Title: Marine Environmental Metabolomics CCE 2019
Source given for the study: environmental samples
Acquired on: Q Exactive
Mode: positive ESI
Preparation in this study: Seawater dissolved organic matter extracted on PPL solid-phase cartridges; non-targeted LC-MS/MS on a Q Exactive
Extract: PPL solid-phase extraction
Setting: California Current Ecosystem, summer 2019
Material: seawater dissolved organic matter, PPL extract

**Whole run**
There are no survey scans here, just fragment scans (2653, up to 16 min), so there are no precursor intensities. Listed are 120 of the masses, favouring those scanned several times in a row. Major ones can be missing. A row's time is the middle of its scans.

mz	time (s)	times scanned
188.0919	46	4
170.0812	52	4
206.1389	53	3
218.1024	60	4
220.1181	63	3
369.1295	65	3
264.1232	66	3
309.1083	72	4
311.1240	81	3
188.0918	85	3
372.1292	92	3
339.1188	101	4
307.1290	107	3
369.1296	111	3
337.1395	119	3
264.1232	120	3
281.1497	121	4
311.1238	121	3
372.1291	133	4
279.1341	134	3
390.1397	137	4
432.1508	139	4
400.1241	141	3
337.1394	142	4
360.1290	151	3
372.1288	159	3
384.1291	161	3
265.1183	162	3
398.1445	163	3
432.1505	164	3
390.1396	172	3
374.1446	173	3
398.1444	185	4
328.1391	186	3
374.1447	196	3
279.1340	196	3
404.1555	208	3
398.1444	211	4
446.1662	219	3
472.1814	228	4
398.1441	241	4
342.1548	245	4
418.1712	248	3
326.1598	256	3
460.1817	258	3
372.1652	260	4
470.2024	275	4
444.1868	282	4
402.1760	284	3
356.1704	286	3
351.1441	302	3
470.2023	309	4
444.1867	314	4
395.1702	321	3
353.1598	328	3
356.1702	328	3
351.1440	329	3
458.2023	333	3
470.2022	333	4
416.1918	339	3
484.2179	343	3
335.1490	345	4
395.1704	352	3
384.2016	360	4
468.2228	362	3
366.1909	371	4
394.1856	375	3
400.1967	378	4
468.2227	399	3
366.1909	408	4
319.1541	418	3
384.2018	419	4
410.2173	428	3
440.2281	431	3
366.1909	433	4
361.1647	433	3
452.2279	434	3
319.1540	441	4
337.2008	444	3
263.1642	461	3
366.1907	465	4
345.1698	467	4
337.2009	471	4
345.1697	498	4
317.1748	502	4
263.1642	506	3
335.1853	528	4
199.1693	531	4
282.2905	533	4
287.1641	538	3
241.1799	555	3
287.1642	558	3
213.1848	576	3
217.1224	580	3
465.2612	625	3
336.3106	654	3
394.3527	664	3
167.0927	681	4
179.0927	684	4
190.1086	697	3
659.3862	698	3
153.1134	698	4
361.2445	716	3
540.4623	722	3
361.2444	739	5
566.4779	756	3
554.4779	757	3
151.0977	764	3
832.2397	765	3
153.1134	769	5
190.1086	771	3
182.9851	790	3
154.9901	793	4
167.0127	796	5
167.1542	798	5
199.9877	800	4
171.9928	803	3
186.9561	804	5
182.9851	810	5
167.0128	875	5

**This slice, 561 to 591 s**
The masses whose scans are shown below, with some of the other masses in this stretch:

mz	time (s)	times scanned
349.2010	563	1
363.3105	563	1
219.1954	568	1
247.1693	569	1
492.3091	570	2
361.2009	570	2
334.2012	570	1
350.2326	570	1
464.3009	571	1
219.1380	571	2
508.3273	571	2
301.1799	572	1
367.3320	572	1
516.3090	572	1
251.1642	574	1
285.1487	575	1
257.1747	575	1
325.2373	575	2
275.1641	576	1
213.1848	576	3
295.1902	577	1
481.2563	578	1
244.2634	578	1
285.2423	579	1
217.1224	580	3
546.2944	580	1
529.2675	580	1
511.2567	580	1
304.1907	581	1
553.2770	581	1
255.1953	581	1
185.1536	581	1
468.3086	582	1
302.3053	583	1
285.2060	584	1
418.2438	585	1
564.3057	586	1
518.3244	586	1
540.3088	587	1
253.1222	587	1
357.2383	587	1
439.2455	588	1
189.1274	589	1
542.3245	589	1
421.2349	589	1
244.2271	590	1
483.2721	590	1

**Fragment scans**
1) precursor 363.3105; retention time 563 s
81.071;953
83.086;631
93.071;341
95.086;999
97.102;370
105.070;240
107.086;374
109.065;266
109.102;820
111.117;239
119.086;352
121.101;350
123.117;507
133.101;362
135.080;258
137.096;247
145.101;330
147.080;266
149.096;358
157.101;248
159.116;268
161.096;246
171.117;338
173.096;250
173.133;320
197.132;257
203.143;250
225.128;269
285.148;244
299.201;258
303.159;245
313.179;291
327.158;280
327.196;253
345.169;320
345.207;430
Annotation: Tentative composition C20H43O5+. The call may need more than this one scan. (p = 0.59).
Possible structures for C20H42O5 [M+H]+ (probability):
  3,6,9,12-Tetraoxatetracosan-1-ol, CCCCCCCCCCCCOCCOCCOCCOCCO: 0.37
  something else: 0.63
Peaks:
  81.071: C6H9+
  83.086: C6H11+
  93.071: C7H9+
  95.086: C7H11+
  97.102: C7H13+
  105.070: C8H9+
  107.086: C8H11+
  109.065: C7H9O+
  109.102: C8H13+
  111.117: C8H15+
  119.086: C9H11+
  121.101: C9H13+
  123.117: C9H15+
  135.080: C9H11O+
  137.096: C9H13O+
  149.096: C10H13O+
  159.116: C12H15+
  173.133: C13H17+

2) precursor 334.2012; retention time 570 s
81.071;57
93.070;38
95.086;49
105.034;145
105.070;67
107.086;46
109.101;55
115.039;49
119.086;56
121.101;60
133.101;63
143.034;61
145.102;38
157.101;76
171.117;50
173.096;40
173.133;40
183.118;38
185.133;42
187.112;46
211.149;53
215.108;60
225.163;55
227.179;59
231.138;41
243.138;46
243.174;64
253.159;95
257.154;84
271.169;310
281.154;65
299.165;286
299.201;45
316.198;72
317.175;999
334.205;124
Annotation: Likely formula C19H24O4 ([M+NH4]+, ion C19H28NO4+). (p = 0.96).
Peaks:
  81.071: C6H9+
  95.086: C7H11+
  105.034: C7H5O+
  105.070: C8H9+
  107.086: C8H11+
  109.101: C8H13+
  115.039: C5H7O3+
  119.086: C9H11+
  121.101: C9H13+
  143.034: C6H7O4+
  157.101: C12H13+
  171.117: C13H15+
  173.096: C12H13O+
  173.133: C13H17+
  185.133: C14H17+
  187.112: C13H15O+
  211.149: C16H19+
  215.108: C14H15O2+
  231.138: C15H19O2+
  243.138: C16H19O2+ loss of C3H9NO2
  253.159: C18H21O+
  257.154: C17H21O2+ loss of C2H7NO2
  281.154: C19H21O2+ loss of 2 H2O + NH3
  299.165: C19H23O3+ loss of H2O + NH3
  317.175: C19H25O4+ loss of NH3
  334.205: C19H28NO4+ precursor

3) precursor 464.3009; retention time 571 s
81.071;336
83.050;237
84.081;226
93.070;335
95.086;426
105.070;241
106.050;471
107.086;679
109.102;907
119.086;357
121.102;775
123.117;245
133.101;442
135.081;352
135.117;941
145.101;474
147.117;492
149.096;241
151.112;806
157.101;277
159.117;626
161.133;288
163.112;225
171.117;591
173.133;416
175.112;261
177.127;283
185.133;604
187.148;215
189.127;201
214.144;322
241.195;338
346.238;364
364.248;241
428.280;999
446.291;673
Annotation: Composition C26H42NO6+; not identified further. (p = 1.00).
Peaks:
  81.071: C6H9+
  83.050: C5H7O+
  84.081: C5H10N+
  93.070: C7H9+
  95.086: C7H11+
  105.070: C8H9+
  106.050: C3H8NO3+
  107.086: C8H11+
  109.102: C8H13+
  119.086: C9H11+
  121.102: C9H13+
  123.117: C9H15+
  135.081: C9H11O+
  135.117: C10H15+
  147.117: C11H15+
  149.096: C10H13O+
  151.112: C10H15O+
  157.101: C12H13+
  159.117: C12H15+
  161.133: C12H17+
  163.112: C11H15O+
  171.117: C13H15+
  173.133: C13H17+
  175.112: C12H15O+
  177.127: C12H17O+
  185.133: C14H17+
  187.148: C14H19+
  189.127: C13H17O+
  214.144: C11H20NO3+
  241.195: C18H25+
  346.238: C21H32NO3+
  428.280: C26H38NO4+ loss of 2 H2O
  446.291: C26H40NO5+ loss of H2O

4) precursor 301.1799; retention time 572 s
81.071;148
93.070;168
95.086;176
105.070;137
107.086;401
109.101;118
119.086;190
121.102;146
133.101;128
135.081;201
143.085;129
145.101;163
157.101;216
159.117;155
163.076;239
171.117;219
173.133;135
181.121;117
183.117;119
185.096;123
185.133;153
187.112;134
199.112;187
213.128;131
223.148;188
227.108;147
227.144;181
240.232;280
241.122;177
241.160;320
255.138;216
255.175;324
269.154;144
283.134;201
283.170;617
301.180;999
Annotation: Composition C19H25O3+; not identified further. (p = 0.99).
Peaks:
  81.071: C6H9+
  93.070: C7H9+
  95.086: C7H11+
  105.070: C8H9+
  107.086: C8H11+
  109.101: C8H13+
  119.086: C9H11+
  121.102: C9H13+
  135.081: C9H11O+
  143.085: C11H11+
  157.101: C12H13+
  159.117: C12H15+
  163.076: C10H11O2+
  171.117: C13H15+
  173.133: C13H17+
  183.117: C14H15+
  185.096: C13H13O+
  185.133: C14H17+
  187.112: C13H15O+
  199.112: C14H15O+
  213.128: C15H17O+ loss of C4H8O2
  223.148: C17H19+ loss of C2H6O3
  227.108: C15H15O2+ loss of C4H10O
  227.144: C16H19O+ loss of C3H6O2
  241.122: C16H17O2+ loss of C3H8O
  241.160: C17H21O+ loss of C2H4O2
  255.138: C17H19O2+ loss of C2H6O
  255.175: C18H23O+ loss of CH2O2
  269.154: C18H21O2+ loss of CH4O
  283.170: C19H23O2+ loss of H2O
  301.180: C19H25O3+ precursor

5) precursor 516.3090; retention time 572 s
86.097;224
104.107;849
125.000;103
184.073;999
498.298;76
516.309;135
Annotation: Level 3: LPC 18:4 | C26H46NO7P | [M+H]+.
Peaks:
  86.097: C5H12N+
  104.107: C5H14NO+
  125.000: C2H6O4P+
  184.073: C5H15NO4P+
  498.298: C26H45NO6P+ loss of H2O
  516.309: C26H47NO7P+ precursor

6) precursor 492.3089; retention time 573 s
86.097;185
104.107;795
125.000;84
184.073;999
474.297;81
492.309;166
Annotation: Level 3: LPC 16:2 | C24H46NO7P | [M+H]+.
Peaks:
  86.097: C5H12N+
  104.107: C5H14NO+
  125.000: C2H6O4P+
  184.073: C5H15NO4P+
  492.309: C24H47NO7P+ precursor

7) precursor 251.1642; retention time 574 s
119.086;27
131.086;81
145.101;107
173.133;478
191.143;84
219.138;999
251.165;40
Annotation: Likely formula C15H22O3 ([M+H]+, ion C15H23O3+). (p = 0.96).
Possible structures for C15H22O3 [M+H]+ (probability):
  C=C1C2CCC(C)(C)C1CCC(=O)C2C(=O)OC: 0.06
  3-(2-adamantyl)-2-(methoxymethyl)prop-2-enoic acid, COCC(=CC1C2CC3CC(C2)CC1C3)C(=O)O: 0.04
  something else: 0.90
Peaks:
  131.086: C10H11+
  173.133: C13H17+ loss of C2H6O3
  191.143: C13H19O+ loss of C2H4O2
  219.138: C14H19O2+ loss of CH4O
  251.165: C15H23O3+ precursor

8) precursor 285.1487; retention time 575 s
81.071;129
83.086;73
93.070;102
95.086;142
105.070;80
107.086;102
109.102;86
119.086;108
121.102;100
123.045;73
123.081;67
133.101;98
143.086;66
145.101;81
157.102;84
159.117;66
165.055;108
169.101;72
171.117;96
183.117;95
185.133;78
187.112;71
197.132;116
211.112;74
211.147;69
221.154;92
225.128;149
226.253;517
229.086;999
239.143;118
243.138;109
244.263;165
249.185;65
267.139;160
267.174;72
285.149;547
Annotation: Composition C18H21O3+; not identified further. (p = 0.98).
Peaks:
  81.071: C6H9+
  83.086: C6H11+
  93.070: C7H9+
  95.086: C7H11+
  105.070: C8H9+
  107.086: C8H11+
  109.102: C8H13+
  119.086: C9H11+
  121.102: C9H13+
  123.045: C7H7O2+
  123.081: C8H11O+
  143.086: C11H11+
  157.102: C12H13+
  159.117: C12H15+
  165.055: C9H9O3+
  169.101: C13H13+
  171.117: C13H15+
  183.117: C14H15+
  185.133: C14H17+
  187.112: C13H15O+ loss of C5H6O2
  211.112: C15H15O+ loss of C3H6O2
  225.128: C16H17O+ loss of C2H4O2
  229.086: C14H13O3+ loss of C4H8
  239.143: C17H19O+ loss of CH2O2
  267.139: C18H19O2+ loss of H2O
  285.149: C18H21O3+ precursor

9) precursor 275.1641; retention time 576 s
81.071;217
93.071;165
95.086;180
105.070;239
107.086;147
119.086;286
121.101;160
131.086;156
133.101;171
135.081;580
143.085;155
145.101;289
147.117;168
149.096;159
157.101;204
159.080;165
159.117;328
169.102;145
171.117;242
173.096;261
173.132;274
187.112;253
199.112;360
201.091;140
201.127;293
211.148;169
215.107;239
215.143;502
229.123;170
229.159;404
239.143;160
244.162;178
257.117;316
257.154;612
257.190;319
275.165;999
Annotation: Composition C17H23O3+; not identified further. (p = 1.00).
Peaks:
  81.071: C6H9+
  93.071: C7H9+
  95.086: C7H11+
  105.070: C8H9+
  107.086: C8H11+
  119.086: C9H11+
  121.101: C9H13+
  131.086: C10H11+
  135.081: C9H11O+
  143.085: C11H11+
  147.117: C11H15+
  149.096: C10H13O+
  157.101: C12H13+
  159.080: C11H11O+
  159.117: C12H15+
  169.102: C13H13+
  171.117: C13H15+
  173.096: C12H13O+
  173.132: C13H17+
  187.112: C13H15O+ loss of C4H8O2
  199.112: C14H15O+ loss of C3H8O2
  201.091: C13H13O2+ loss of C4H10O
  201.127: C14H17O+ loss of C3H6O2
  211.148: C16H19+ loss of CH2O2 + H2O
  215.107: C14H15O2+ loss of C3H8O
  215.143: C15H19O+ loss of C2H4O2
  229.123: C15H17O2+ loss of C2H6O
  229.159: C16H21O+ loss of CH2O2
  239.143: C17H19O+ loss of 2 H2O
  257.154: C17H21O2+ loss of H2O
  275.165: C17H23O3+ precursor

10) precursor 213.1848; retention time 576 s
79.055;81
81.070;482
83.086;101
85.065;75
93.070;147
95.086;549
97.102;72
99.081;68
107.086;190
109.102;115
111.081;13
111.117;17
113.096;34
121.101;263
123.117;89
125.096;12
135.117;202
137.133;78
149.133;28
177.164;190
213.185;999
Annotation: Likely formula C13H24O2 ([M+H]+, ion C13H25O2+). (p = 0.90).
Peaks:
  79.055: C6H7+
  81.070: C6H9+
  83.086: C6H11+
  85.065: C5H9O+
  93.070: C7H9+
  95.086: C7H11+
  97.102: C7H13+
  99.081: C6H11O+
  107.086: C8H11+
  109.102: C8H13+
  113.096: C7H13O+
  123.117: C9H15+ loss of C4H10O2
  135.117: C10H15+
  137.133: C10H17+ loss of C3H8O2
  149.133: C11H17+
  177.164: C13H21+ loss of 2 H2O
  213.185: C13H25O2+ precursor

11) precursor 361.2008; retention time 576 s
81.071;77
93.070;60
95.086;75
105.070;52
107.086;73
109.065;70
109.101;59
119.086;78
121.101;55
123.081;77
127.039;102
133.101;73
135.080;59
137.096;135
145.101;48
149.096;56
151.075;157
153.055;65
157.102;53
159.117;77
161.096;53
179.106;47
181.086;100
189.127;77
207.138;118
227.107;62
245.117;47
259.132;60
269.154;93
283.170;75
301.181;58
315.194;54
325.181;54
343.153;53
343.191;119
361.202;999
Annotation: Composition C21H29O5+; not identified further. (p = 1.00).
Peaks:
  81.071: C6H9+
  93.070: C7H9+
  95.086: C7H11+
  105.070: C8H9+
  107.086: C8H11+
  109.065: C7H9O+
  109.101: C8H13+
  119.086: C9H11+
  121.101: C9H13+
  123.081: C8H11O+
  127.039: C6H7O3+
  135.080: C9H11O+
  137.096: C9H13O+
  149.096: C10H13O+
  151.075: C9H11O2+
  153.055: C8H9O3+
  157.102: C12H13+
  159.117: C12H15+
  161.096: C11H13O+
  179.106: C11H15O2+
  181.086: C10H13O3+
  189.127: C13H17O+
  207.138: C13H19O2+
  227.107: C15H15O2+
  269.154: C18H21O2+ loss of C3H8O3
  283.170: C19H23O2+ loss of C2H6O3
  301.181: C19H25O3+ loss of C2H4O2
  325.181: C21H25O3+ loss of 2 H2O
  343.191: C21H27O4+ loss of H2O
  361.202: C21H29O5+ precursor

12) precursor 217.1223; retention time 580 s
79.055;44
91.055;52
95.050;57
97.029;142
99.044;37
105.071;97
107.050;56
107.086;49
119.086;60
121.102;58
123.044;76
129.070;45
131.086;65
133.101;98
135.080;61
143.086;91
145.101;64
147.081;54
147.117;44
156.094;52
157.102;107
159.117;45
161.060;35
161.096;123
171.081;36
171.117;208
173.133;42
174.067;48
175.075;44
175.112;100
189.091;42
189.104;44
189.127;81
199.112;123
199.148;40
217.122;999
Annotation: Composition C14H17O2+; not identified further. (p = 1.00).
Peaks:
  79.055: C6H7+
  91.055: C7H7+
  95.050: C6H7O+
  97.029: C5H5O2+
  99.044: C5H7O2+
  105.071: C8H9+
  107.050: C7H7O+
  107.086: C8H11+
  119.086: C9H11+ loss of C5H6O2
  121.102: C9H13+ loss of C5H4O2
  123.044: C7H7O2+ loss of C7H10
  129.070: C10H9+ loss of C4H8O2
  131.086: C10H11+ loss of C4H6O2
  135.080: C9H11O+ loss of C5H6O
  143.086: C11H11+ loss of C3H6O2
  147.081: C10H11O+ loss of C4H6O
  147.117: C11H15+ loss of C3H2O2
  156.094: C12H12+•
  157.102: C12H13+ loss of C2H4O2
  159.117: C12H15+ loss of C2H2O2
  161.060: C10H9O2+ loss of C4H8
  161.096: C11H13O+ loss of C3H4O
  171.081: C12H11O+ loss of C2H6O
  171.117: C13H15+ loss of CH2O2
  173.133: C13H17+ loss of CO2
  174.067: C11H10O2+•
  175.075: C11H11O2+ loss of C3H6
  175.112: C12H15O+ loss of C2H2O
  189.091: C12H13O2+ loss of C2H4
  199.112: C14H15O+ loss of H2O
  217.122: C14H17O2+ precursor

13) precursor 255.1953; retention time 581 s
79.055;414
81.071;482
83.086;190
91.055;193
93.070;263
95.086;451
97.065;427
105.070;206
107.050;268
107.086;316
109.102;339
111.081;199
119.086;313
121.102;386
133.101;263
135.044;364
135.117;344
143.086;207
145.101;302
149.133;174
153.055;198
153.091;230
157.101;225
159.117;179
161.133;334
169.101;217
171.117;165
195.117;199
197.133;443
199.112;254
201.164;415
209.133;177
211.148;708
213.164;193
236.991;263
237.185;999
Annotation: Composition C15H27O3+; not identified further. (p = 0.98).
Peaks:
  79.055: C6H7+
  81.071: C6H9+
  83.086: C6H11+
  91.055: C7H7+
  93.070: C7H9+
  95.086: C7H11+
  97.065: C6H9O+
  105.070: C8H9+
  107.050: C7H7O+
  107.086: C8H11+
  109.102: C8H13+
  111.081: C7H11O+
  119.086: C9H11+
  121.102: C9H13+
  135.117: C10H15+
  149.133: C11H17+
  153.091: C9H13O2+
  157.101: C12H13+
  159.117: C12H15+
  161.133: C12H17+
  171.117: C13H15+
  201.164: C15H21+ loss of 3 H2O
  237.185: C15H25O2+ loss of H2O

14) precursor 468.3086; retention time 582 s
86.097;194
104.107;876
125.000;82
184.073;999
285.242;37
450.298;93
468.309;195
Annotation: Lipid: LPC 14:0 (C22H46NO7P, [M+H]+).
Peaks:
  86.097: C5H12N+
  104.107: C5H14NO+
  125.000: C2H6O4P+
  184.073: C5H15NO4P+
  450.298: C22H45NO6P+ loss of H2O
  468.309: C22H47NO7P+ precursor

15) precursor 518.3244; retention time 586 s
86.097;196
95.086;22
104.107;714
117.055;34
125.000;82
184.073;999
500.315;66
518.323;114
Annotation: [M+H]+ of LPC 18:3, C26H48NO7P (rule-based lipid annotation). Double-bond position and branching are not determined.
Peaks:
  86.097: C5H12N+
  104.107: C5H14NO+
  125.000: C2H6O4P+
  184.073: C5H15NO4P+
  500.315: C26H47NO6P+ loss of H2O
  518.323: C26H49NO7P+ precursor

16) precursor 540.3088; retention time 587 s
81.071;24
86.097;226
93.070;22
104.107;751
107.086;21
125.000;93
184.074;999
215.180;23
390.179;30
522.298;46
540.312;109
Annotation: LPC 20:6, C28H46NO7P, [M+H]+; lysophosphatidylcholine by its class-specific fragments.
Peaks:
  86.097: C5H12N+
  104.107: C5H14NO+
  125.000: C2H6O4P+
  184.074: C5H15NO4P+
  522.298: C28H45NO6P+ loss of H2O
  540.312: C28H47NO7P+ precursor

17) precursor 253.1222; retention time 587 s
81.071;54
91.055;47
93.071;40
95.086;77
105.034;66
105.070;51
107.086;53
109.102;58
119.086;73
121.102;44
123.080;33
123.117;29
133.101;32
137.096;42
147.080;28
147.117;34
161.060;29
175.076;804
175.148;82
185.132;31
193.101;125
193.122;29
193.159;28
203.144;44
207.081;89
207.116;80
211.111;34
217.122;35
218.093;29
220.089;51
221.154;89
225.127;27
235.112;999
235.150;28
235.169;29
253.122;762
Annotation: Likely formula C17H16O2 ([M+H]+, ion C17H17O2+). (p = 0.94).
Peaks:
  81.071: C6H9+
  91.055: C7H7+
  93.071: C7H9+
  95.086: C7H11+
  105.034: C7H5O+
  105.070: C8H9+
  107.086: C8H11+
  119.086: C9H11+
  121.102: C9H13+
  137.096: C9H13O+
  175.076: C11H11O2+ loss of C6H6
  193.101: C15H13+ loss of C2H4O2
  207.081: C15H11O+ loss of C2H6O
  235.112: C17H15O+ loss of H2O
  253.122: C17H17O2+ precursor

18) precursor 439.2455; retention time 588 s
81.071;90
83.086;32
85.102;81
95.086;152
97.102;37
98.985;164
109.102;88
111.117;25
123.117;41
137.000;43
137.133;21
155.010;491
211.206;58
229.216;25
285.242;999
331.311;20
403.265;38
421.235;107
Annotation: Composition C20H40O8P+; not identified further. (p = 0.97). Class: Glycerophospholipids.
Peaks:
  81.071: C6H9+
  85.102: C6H13+
  95.086: C7H11+
  98.985: H4O4P+
  109.102: C8H13+
  123.117: C9H15+
  137.000: C3H6O4P+
  155.010: C3H8O5P+
  211.206: C14H27O+
  285.242: C17H33O3+
  421.235: C20H38O7P+ loss of H2O

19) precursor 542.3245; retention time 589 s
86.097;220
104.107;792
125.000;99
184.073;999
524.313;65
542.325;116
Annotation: [M+H]+ of LPC 20:5, C28H48NO7P (rule-based lipid annotation).
Peaks:
  86.097: C5H12N+
  104.107: C5H14NO+
  125.000: C2H6O4P+
  184.073: C5H15NO4P+
  542.325: C28H49NO7P+ precursor

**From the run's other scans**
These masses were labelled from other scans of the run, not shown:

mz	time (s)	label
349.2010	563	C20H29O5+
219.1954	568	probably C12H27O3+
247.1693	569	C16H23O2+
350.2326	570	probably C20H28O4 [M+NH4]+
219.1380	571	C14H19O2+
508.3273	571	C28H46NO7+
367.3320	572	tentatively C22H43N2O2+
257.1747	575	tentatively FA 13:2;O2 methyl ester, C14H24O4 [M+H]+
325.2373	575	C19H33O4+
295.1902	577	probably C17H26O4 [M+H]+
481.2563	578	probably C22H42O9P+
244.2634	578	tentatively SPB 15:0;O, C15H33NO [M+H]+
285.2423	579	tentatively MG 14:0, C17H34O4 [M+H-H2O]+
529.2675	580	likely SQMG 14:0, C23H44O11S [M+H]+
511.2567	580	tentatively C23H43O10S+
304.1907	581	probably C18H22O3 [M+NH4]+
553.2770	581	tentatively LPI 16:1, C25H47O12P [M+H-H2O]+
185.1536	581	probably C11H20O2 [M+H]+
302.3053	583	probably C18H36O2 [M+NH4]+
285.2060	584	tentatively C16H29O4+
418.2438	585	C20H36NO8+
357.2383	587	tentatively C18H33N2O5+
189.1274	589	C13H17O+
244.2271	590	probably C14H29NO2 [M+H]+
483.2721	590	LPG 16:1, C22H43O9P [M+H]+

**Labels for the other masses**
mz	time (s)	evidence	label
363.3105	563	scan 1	tentatively C20H43O5+
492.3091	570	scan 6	LPC 16:2, C24H46NO7P [M+H]+
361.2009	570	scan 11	C21H29O5+
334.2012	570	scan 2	probably C19H24O4 [M+NH4]+
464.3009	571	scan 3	C26H42NO6+
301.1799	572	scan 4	C19H25O3+
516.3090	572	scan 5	LPC 18:4, C26H46NO7P [M+H]+
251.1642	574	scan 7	probably C15H22O3 [M+H]+
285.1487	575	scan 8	C18H21O3+
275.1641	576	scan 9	C17H23O3+
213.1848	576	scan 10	probably C13H24O2 [M+H]+
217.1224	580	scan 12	C14H17O2+
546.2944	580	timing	probably [M+NH4]+ of the molecule that gives 529.2675 (likely SQMG 14:0)
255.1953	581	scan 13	C15H27O3+
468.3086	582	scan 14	LPC 14:0, C22H46NO7P [M+H]+
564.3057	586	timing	probably [M+Na]+ of the molecule that gives 542.3245 (LPC 20:5)
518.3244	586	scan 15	LPC 18:3, C26H48NO7P [M+H]+
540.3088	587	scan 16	LPC 20:6, C28H46NO7P [M+H]+
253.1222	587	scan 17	probably C17H16O2 [M+H]+
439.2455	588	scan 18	C20H40O8P+
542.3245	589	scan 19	LPC 20:5, C28H48NO7P [M+H]+
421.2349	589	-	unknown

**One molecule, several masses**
- At 580 s, 2 masses probably come from one molecule, likely SQMG 14:0 (C23H44O11S): 529.2675 [M+H]+ and 546.2944 [M+NH4]+.
- At 589 s, 2 masses probably come from one molecule, LPC 20:5 (C28H48NO7P): 542.3245 [M+H]+ and 564.3057 [M+Na]+.